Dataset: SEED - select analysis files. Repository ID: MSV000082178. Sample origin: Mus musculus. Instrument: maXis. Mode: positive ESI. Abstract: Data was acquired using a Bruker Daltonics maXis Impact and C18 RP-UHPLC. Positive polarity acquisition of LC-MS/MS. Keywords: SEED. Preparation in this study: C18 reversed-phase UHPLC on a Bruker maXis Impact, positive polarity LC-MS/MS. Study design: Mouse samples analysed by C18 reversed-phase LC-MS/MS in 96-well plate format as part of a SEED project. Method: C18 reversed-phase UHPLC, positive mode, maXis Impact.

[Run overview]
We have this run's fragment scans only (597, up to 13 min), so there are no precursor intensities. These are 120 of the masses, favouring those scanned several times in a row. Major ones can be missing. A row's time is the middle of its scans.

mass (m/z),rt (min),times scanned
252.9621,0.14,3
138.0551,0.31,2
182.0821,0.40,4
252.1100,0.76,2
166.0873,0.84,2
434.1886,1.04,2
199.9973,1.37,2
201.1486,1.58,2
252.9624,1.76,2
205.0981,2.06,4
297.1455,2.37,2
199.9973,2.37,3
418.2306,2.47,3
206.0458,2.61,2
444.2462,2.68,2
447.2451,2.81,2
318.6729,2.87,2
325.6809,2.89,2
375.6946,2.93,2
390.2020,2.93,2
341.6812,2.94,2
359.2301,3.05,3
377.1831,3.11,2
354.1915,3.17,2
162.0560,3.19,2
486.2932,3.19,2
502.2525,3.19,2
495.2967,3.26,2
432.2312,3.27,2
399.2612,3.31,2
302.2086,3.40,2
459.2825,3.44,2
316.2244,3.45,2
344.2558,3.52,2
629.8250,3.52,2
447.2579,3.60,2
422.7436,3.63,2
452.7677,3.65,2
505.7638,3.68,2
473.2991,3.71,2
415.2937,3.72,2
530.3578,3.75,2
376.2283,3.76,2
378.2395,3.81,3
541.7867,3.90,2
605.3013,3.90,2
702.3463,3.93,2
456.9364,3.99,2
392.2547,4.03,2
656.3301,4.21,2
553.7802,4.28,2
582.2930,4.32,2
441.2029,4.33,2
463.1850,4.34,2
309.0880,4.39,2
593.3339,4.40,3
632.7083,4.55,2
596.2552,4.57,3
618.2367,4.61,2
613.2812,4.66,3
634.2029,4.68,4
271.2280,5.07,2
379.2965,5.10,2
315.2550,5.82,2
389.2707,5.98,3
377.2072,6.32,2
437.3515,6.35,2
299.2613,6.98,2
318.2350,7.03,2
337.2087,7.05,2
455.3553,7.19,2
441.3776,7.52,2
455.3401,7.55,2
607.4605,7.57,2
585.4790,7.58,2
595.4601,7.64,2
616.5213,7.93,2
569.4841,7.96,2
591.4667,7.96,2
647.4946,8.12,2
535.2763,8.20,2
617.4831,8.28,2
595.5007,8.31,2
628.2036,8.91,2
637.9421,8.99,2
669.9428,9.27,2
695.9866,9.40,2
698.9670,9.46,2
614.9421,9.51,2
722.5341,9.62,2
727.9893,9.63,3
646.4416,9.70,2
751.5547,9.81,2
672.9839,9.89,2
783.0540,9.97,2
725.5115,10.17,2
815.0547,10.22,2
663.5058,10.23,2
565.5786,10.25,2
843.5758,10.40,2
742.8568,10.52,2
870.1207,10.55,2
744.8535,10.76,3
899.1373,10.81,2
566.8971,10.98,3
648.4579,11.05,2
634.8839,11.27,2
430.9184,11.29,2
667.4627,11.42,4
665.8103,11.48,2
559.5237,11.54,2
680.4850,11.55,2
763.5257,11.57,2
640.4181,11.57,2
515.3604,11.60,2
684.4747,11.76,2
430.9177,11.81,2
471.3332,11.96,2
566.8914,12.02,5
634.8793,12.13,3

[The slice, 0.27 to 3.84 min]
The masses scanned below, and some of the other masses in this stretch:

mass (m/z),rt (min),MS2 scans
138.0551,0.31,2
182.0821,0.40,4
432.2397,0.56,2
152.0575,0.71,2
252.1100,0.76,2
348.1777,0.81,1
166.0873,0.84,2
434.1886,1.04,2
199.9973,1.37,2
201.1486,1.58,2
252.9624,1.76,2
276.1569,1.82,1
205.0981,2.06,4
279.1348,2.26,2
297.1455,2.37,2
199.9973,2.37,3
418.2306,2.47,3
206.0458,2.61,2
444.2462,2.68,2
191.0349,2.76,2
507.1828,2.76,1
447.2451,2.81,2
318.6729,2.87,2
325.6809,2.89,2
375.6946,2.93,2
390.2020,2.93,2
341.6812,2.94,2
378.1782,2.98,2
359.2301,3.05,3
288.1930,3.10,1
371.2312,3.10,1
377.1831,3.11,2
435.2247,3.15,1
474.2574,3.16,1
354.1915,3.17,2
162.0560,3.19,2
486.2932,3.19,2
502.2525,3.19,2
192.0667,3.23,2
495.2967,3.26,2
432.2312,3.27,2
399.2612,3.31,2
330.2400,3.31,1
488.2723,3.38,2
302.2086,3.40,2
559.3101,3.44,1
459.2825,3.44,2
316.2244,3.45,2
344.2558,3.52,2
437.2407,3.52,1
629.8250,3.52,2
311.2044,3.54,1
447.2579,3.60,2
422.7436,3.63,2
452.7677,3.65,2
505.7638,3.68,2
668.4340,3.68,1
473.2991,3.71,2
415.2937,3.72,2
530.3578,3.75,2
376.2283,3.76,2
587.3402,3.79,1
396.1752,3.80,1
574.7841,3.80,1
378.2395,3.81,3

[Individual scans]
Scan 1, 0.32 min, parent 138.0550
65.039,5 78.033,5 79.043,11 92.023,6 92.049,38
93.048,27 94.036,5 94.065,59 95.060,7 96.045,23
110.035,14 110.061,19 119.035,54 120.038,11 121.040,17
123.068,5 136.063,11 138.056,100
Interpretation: Assigned product ions: 96.045 C5H6NO+, 94.065 C6H8N+, 92.049 C6H6N+. The ion is C7H8NO2+.

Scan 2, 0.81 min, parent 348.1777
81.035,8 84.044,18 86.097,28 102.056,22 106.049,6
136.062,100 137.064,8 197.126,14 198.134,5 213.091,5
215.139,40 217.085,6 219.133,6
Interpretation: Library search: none. No formula scored well. Low-mass fragments fit 136.062 C5H6N5+, 86.097 C5H12N+.

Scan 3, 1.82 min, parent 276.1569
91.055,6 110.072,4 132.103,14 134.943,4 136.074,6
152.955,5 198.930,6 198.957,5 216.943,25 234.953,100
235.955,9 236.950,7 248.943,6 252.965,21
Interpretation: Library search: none. No formula scored well. Low-mass fragments fit 132.103 C6H14NO2+, 91.055 C7H7+.

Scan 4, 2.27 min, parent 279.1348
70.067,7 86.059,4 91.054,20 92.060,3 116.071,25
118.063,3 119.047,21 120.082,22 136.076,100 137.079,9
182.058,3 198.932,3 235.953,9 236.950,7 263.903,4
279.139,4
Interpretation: Tentatively tyrosyl-proline, NC(Cc1ccc(O)cc1)C(=O)N1CCCC1C(=O)O or a related isomer (C14H18N2O4, [M+H]+). Confidence 0.58. Likely class: Carboxylic acids and derivatives. This scan alone may not settle the call.

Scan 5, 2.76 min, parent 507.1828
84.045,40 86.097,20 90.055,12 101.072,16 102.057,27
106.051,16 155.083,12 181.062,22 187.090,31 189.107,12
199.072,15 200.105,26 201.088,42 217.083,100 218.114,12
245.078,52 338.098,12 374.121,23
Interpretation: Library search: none. No formula scored well. Low-mass fragments fit 155.083 C7H11N2O2+, 106.051 C3H8NO3+, 101.072 C4H9N2O+, 86.097 C5H12N+, 84.045 C4H6NO+.

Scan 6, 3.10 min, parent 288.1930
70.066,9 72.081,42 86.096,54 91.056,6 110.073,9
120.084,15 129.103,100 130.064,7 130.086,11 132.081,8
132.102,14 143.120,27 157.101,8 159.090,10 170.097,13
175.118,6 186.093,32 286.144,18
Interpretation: Assigned ions: 129.103 C6H13N2O+, 86.096 C5H12N+, 72.081 C4H10N+. Ion C13H26N3O4+, likely [M+H]+ of C13H25N3O4; structure open. Confidence 0.98.

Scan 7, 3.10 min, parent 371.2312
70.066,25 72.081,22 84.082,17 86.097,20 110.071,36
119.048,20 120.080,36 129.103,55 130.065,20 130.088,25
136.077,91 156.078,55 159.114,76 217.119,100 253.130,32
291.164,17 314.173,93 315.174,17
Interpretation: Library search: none. No formula scored well. Low-mass fragments fit 159.114 C7H15N2O2+, 136.077 C8H10NO+, 130.065 C9H8N+, 72.081 C4H10N+, 70.066 C4H8N+.

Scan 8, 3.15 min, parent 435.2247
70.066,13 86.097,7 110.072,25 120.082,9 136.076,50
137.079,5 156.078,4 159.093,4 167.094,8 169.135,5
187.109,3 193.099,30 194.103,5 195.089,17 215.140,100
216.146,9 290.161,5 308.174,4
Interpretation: Peaks explained: 215.140 C10H19N2O3+, 136.076 C8H10NO+. Ion C21H31N4O6+, likely [M+H]+ of C21H30N4O6; structure open. Confidence 0.95.
Candidates for C21H30N4O6 [M+H]+, with the chance of each:
- 14% CC(C)C(NC(=O)C1CCCN1C(=O)C(Cc1ccc(O)cc1)NC(=O)CN)C(=O)O (in silico)
- 7% CC(C)C(NC(=O)C1CCCN1C(=O)CNC(=O)C(N)Cc1ccc(O)cc1)C(=O)O (in silico)
- 79% not listed

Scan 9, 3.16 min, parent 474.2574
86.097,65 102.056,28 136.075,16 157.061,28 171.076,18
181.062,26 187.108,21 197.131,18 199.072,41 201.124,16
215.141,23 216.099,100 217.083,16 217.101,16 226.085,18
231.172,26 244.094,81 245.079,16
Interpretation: Fragment formulas: 244.094 C9H14N3O5+, 216.099 C8H14N3O4+, 86.097 C5H12N+. Ion C20H36N5O8+, likely [M+H]+ of C20H35N5O8; structure open. Confidence 0.92.
Candidates for C20H35N5O8 [M+H]+, with the chance of each:
- 10% CC(C)CC(NC(=O)C(CCC(=O)O)NC(=O)C(N)CC(N)=O)C(=O)NC(C(=O)O)C(C)C (in silico)
- 3% CCC(C)C(NC(=O)C(CCC(=O)O)NC(=O)C(N)CC(N)=O)C(=O)NC(C(=O)O)C(C)C (in silico)
- 87% not listed

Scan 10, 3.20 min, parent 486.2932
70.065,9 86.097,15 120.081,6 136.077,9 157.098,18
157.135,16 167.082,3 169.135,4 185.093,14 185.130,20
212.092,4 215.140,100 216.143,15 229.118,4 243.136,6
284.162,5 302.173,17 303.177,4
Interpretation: Fragments: 302.173 C13H24N3O5+, 215.140 C10H19N2O3+, 185.130 C9H17N2O2+, 157.135 C8H17N2O+, 157.098 C7H13N2O2+, 86.097 C5H12N+. Ion C22H40N5O7+, likely [M+H]+ of C22H39N5O7; structure open. Confidence 0.96. Likely class: Polypeptides.
Candidates for C22H39N5O7 [M+H]+, with the chance of each:
- 9% CC(C)CC(N)C(=O)NC(C)C(=O)NC(CO)C(=O)N1CCCC1C(=O)NC(C(=O)O)C(C)C (in silico)
- 3% CC(C)CC(NC(=O)C(C)N)C(=O)NC(CO)C(=O)N1CCCC1C(=O)NC(C(=O)O)C(C)C (in silico)
- 88% not listed

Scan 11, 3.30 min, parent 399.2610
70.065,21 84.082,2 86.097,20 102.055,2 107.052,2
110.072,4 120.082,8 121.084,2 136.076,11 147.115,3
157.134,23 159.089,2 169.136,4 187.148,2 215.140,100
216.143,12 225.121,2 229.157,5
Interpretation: Fragment formulas: 215.140 C10H19N2O3+, 157.134 C8H17N2O+, 136.076 C8H10NO+, 120.082 C8H10N+, 86.097 C5H12N+, 70.065 C4H8N+. Ion C19H35N4O5+, likely [M+H]+ of C19H34N4O5; structure open. Confidence 0.98. Likely class: Polypeptides.
Candidates for C19H34N4O5 [M+H]+, with the chance of each:
- 7% CCC(C)C(NC(=O)C(C)N)C(=O)N1CCCC1C(=O)NC(C(=O)O)C(C)C (in silico)
- 6% CC(C)CC(NC(=O)C(C)N)C(=O)N1CCCC1C(=O)NC(C(=O)O)C(C)C (in silico)
- 3% CC(C)CC(N)C(=O)NC(C)C(=O)N1CCCC1C(=O)NC(C(=O)O)C(C)C (in silico)
- 84% not listed

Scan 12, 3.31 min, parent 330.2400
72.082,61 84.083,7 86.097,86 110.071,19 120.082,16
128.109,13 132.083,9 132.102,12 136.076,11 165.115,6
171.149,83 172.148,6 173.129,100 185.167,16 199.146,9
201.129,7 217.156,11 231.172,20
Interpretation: Peaks explained: 173.129 C8H17N2O2+, 86.097 C5H12N+. Ion C16H32N3O4+, likely [M+H]+ of C16H31N3O4; structure open. Confidence 0.98.

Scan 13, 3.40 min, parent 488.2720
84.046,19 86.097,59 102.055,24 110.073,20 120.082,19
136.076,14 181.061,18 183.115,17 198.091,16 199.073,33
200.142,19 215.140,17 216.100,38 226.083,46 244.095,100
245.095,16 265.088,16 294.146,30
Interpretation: Fragment formulas: 294.146 C14H20N3O4+, 244.095 C9H14N3O5+, 226.083 C9H12N3O4+, 199.073 C8H11N2O4+, 102.055 C4H8NO2+, 86.097 C5H12N+. Ion C21H38N5O8+, likely [M+H]+ of C21H37N5O8; structure open. Confidence 0.96. Likely class: Polypeptides.
Candidates for C21H37N5O8 [M+H]+, with the chance of each:
- 6% CC(C)CC(NC(=O)C(CC(C)C)NC(=O)C(CC(N)=O)NC(=O)C(N)CCC(=O)O)C(=O)O (in silico)
- 5% CCC(C)C(NC(=O)C(CC(N)=O)NC(=O)C(N)CCC(=O)O)C(=O)NC(CC(C)C)C(=O)O (in silico)
- 3% CCC(C)C(NC(=O)C(CC(C)C)NC(=O)C(CC(N)=O)NC(=O)C(N)CCC(=O)O)C(=O)O (in silico)
- 86% not listed

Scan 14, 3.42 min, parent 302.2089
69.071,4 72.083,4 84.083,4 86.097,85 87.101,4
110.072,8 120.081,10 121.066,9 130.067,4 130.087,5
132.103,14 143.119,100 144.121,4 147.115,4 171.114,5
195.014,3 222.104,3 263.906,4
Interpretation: Assigned ions: 143.119 C7H15N2O+, 132.103 C6H14NO2+, 121.066 C8H9O+, 120.081 C8H10N+, 110.072 C5H8N3+, 86.097 C5H12N+. Ion C14H28N3O4+, likely [M+H]+ of C14H27N3O4; structure open. Confidence 0.95.
Candidates for C14H27N3O4 [M+H]+, with the chance of each:
- 17% Gly-Ile-Ile, CCC(C)C(NC(=O)C(NC(=O)CN)C(C)CC)C(=O)O
- 5% Gly-Leu-Ile, CCC(C)C(NC(=O)C(CC(C)C)NC(=O)CN)C(=O)O
- 4% Gly-Ile-Leu, CCC(C)C(NC(=O)CN)C(=O)NC(CC(C)C)C(=O)O
- 74% not listed

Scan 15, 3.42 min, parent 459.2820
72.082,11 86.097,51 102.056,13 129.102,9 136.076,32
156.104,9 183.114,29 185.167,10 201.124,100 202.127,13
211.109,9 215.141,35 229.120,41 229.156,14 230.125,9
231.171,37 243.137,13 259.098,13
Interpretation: Assigned ions: 231.171 C11H23N2O3+, 229.120 C10H17N2O4+, 201.124 C9H17N2O3+, 86.097 C5H12N+. Ion C21H39N4O7+, likely [M+H]+ of C21H38N4O7; structure open. Confidence 0.96.
Candidates for C21H38N4O7 [M+H]+, with the chance of each:
- 11% CC(C)CC(NC(=O)C(NC(=O)C(N)CCC(=O)O)C(C)C)C(=O)NC(C(=O)O)C(C)C (in silico)
- 4% CCC(C)C(NC(=O)C(NC(=O)C(N)CCC(=O)O)C(C)C)C(=O)NC(C(=O)O)C(C)C (in silico)
- 85% not listed

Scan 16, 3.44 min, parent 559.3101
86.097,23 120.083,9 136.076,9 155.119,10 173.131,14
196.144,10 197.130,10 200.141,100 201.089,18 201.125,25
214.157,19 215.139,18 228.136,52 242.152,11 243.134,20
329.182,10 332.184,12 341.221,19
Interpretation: Assigned ions: 228.136 C10H18N3O3+, 201.125 C9H17N2O3+, 200.141 C9H18N3O2+, 86.097 C5H12N+. Ion C24H43N6O9+, likely [M+H]+ of C24H42N6O9; structure open. Confidence 0.94.

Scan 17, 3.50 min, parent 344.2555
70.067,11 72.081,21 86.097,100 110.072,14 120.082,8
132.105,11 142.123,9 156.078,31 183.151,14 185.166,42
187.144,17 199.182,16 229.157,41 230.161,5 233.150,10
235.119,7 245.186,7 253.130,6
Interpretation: Peaks explained: 229.157 C11H21N2O3+, 187.144 C9H19N2O2+, 185.166 C10H21N2O+, 156.078 C6H10N3O2+, 86.097 C5H12N+, 72.081 C4H10N+. Ion C17H34N3O4+, likely [M+H]+ of C17H33N3O4; structure open. Confidence 0.97. Likely class: Polypeptides.

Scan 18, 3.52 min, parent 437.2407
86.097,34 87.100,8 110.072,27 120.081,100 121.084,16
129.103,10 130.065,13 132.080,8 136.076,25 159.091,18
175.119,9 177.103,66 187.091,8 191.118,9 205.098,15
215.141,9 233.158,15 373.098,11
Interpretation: Peaks explained: 177.103 C10H13N2O+, 120.081 C8H10N+, 86.097 C5H12N+. Ion C21H33N4O6+, likely [M+H]+ of C21H32N4O6; structure open. Confidence 0.91. Likely class: Polypeptides.

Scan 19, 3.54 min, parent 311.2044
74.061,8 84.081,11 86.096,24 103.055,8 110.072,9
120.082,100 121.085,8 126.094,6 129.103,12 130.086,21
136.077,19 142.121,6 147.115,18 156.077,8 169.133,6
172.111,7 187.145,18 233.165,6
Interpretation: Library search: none. No formula scored well. Low-mass fragments fit 103.055 C8H7+, 84.081 C5H10N+.

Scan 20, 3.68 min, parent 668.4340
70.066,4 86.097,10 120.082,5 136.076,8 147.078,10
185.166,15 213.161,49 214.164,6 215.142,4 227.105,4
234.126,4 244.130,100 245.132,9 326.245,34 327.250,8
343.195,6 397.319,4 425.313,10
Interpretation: Assigned ions: 326.245 C17H32N3O3+, 244.130 C10H18N3O4+, 213.161 C11H21N2O2+. Ion C32H58N7O8+, likely [M+H]+ of C32H57N7O8; structure open. Confidence 0.90.

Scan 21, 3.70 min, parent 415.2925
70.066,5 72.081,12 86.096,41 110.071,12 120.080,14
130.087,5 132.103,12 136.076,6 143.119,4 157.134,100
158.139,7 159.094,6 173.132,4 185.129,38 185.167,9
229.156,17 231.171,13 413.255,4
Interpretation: Assigned product ions: 185.129 C9H17N2O2+, 157.134 C8H17N2O+, 86.096 C5H12N+. Ion C20H39N4O5+, likely [M+H]+ of C20H38N4O5; structure open. Confidence 0.97. Likely class: Polypeptides.

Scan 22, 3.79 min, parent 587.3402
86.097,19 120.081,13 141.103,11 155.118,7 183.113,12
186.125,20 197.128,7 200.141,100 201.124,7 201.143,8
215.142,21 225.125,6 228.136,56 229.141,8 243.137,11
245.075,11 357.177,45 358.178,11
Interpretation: Fragments: 357.177 C15H25N4O6+, 228.136 C10H18N3O3+, 200.141 C9H18N3O2+, 186.125 C8H16N3O2+, 120.081 C8H10N+, 86.097 C5H12N+. Ion C26H47N6O9+, likely [M+H]+ of C26H46N6O9; structure open. Confidence 0.97. Likely class: Carboxylic acids and derivatives.

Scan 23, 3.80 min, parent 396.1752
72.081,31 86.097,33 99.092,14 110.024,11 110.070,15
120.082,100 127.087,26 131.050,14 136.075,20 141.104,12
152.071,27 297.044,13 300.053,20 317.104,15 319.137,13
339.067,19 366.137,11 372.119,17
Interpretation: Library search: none. No formula scored well. Low-mass fragments fit 127.087 C6H11N2O+, 120.082 C8H10N+, 99.092 C5H11N2+, 86.097 C5H12N+, 72.081 C4H10N+.

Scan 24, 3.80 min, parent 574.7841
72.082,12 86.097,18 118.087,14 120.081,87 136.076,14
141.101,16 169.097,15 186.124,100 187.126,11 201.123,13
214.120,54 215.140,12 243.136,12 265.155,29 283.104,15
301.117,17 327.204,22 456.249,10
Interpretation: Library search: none. No formula scored well. Low-mass fragments fit 136.076 C8H10NO+, 120.081 C8H10N+, 118.087 C5H12NO2+, 86.097 C5H12N+, 72.082 C4H10N+.

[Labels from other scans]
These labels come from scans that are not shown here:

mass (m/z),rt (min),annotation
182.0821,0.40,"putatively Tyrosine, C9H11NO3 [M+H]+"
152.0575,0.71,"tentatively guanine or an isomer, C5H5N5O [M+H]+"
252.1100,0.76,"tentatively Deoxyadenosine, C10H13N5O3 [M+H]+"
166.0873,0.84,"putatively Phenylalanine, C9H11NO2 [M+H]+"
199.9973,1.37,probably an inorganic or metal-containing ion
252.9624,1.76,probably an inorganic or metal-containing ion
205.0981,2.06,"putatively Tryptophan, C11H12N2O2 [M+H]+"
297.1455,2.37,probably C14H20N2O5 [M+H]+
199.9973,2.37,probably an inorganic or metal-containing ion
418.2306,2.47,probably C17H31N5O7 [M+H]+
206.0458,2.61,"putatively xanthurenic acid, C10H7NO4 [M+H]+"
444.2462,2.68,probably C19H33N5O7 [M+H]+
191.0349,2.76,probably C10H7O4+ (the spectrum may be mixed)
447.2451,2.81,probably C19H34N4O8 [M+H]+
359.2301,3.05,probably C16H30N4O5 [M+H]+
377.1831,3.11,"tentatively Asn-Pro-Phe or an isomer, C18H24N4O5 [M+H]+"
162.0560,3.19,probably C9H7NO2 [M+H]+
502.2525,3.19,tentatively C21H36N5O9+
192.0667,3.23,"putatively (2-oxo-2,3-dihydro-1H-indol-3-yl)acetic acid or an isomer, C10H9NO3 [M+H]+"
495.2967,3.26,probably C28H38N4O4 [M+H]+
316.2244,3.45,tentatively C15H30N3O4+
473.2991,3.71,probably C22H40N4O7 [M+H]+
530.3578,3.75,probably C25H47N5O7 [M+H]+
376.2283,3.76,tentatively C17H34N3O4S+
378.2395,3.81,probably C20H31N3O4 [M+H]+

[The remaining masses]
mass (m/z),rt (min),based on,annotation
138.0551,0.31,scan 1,probably C7H8NO2+
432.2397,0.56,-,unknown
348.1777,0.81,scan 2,unknown
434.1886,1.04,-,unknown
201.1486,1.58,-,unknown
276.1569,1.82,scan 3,unknown
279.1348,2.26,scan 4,"tentatively tyrosyl-proline or an isomer, C14H18N2O4 [M+H]+"
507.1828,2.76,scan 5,unknown
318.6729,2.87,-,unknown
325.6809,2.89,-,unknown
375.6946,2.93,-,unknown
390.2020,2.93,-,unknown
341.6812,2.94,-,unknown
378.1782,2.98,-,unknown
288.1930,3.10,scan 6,probably C13H25N3O4 [M+H]+
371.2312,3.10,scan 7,unknown
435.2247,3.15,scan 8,probably C21H30N4O6 [M+H]+
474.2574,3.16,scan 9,probably C20H35N5O8 [M+H]+
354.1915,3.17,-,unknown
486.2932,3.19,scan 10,probably C22H39N5O7 [M+H]+
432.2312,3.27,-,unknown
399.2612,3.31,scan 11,probably C19H34N4O5 [M+H]+
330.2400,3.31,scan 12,probably C16H31N3O4 [M+H]+
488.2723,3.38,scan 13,probably C21H37N5O8 [M+H]+
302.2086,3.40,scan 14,probably C14H27N3O4 [M+H]+
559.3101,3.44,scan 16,probably C24H42N6O9 [M+H]+
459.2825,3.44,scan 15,probably C21H38N4O7 [M+H]+
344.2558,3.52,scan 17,probably C17H33N3O4 [M+H]+
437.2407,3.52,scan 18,probably C21H32N4O6 [M+H]+
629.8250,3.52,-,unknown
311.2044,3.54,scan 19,unknown
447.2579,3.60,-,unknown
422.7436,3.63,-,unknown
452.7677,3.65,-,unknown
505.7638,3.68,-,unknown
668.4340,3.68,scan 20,probably C32H57N7O8 [M+H]+
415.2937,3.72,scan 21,probably C20H38N4O5 [M+H]+
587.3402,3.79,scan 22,probably C26H46N6O9 [M+H]+
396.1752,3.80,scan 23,unknown
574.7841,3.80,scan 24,unknown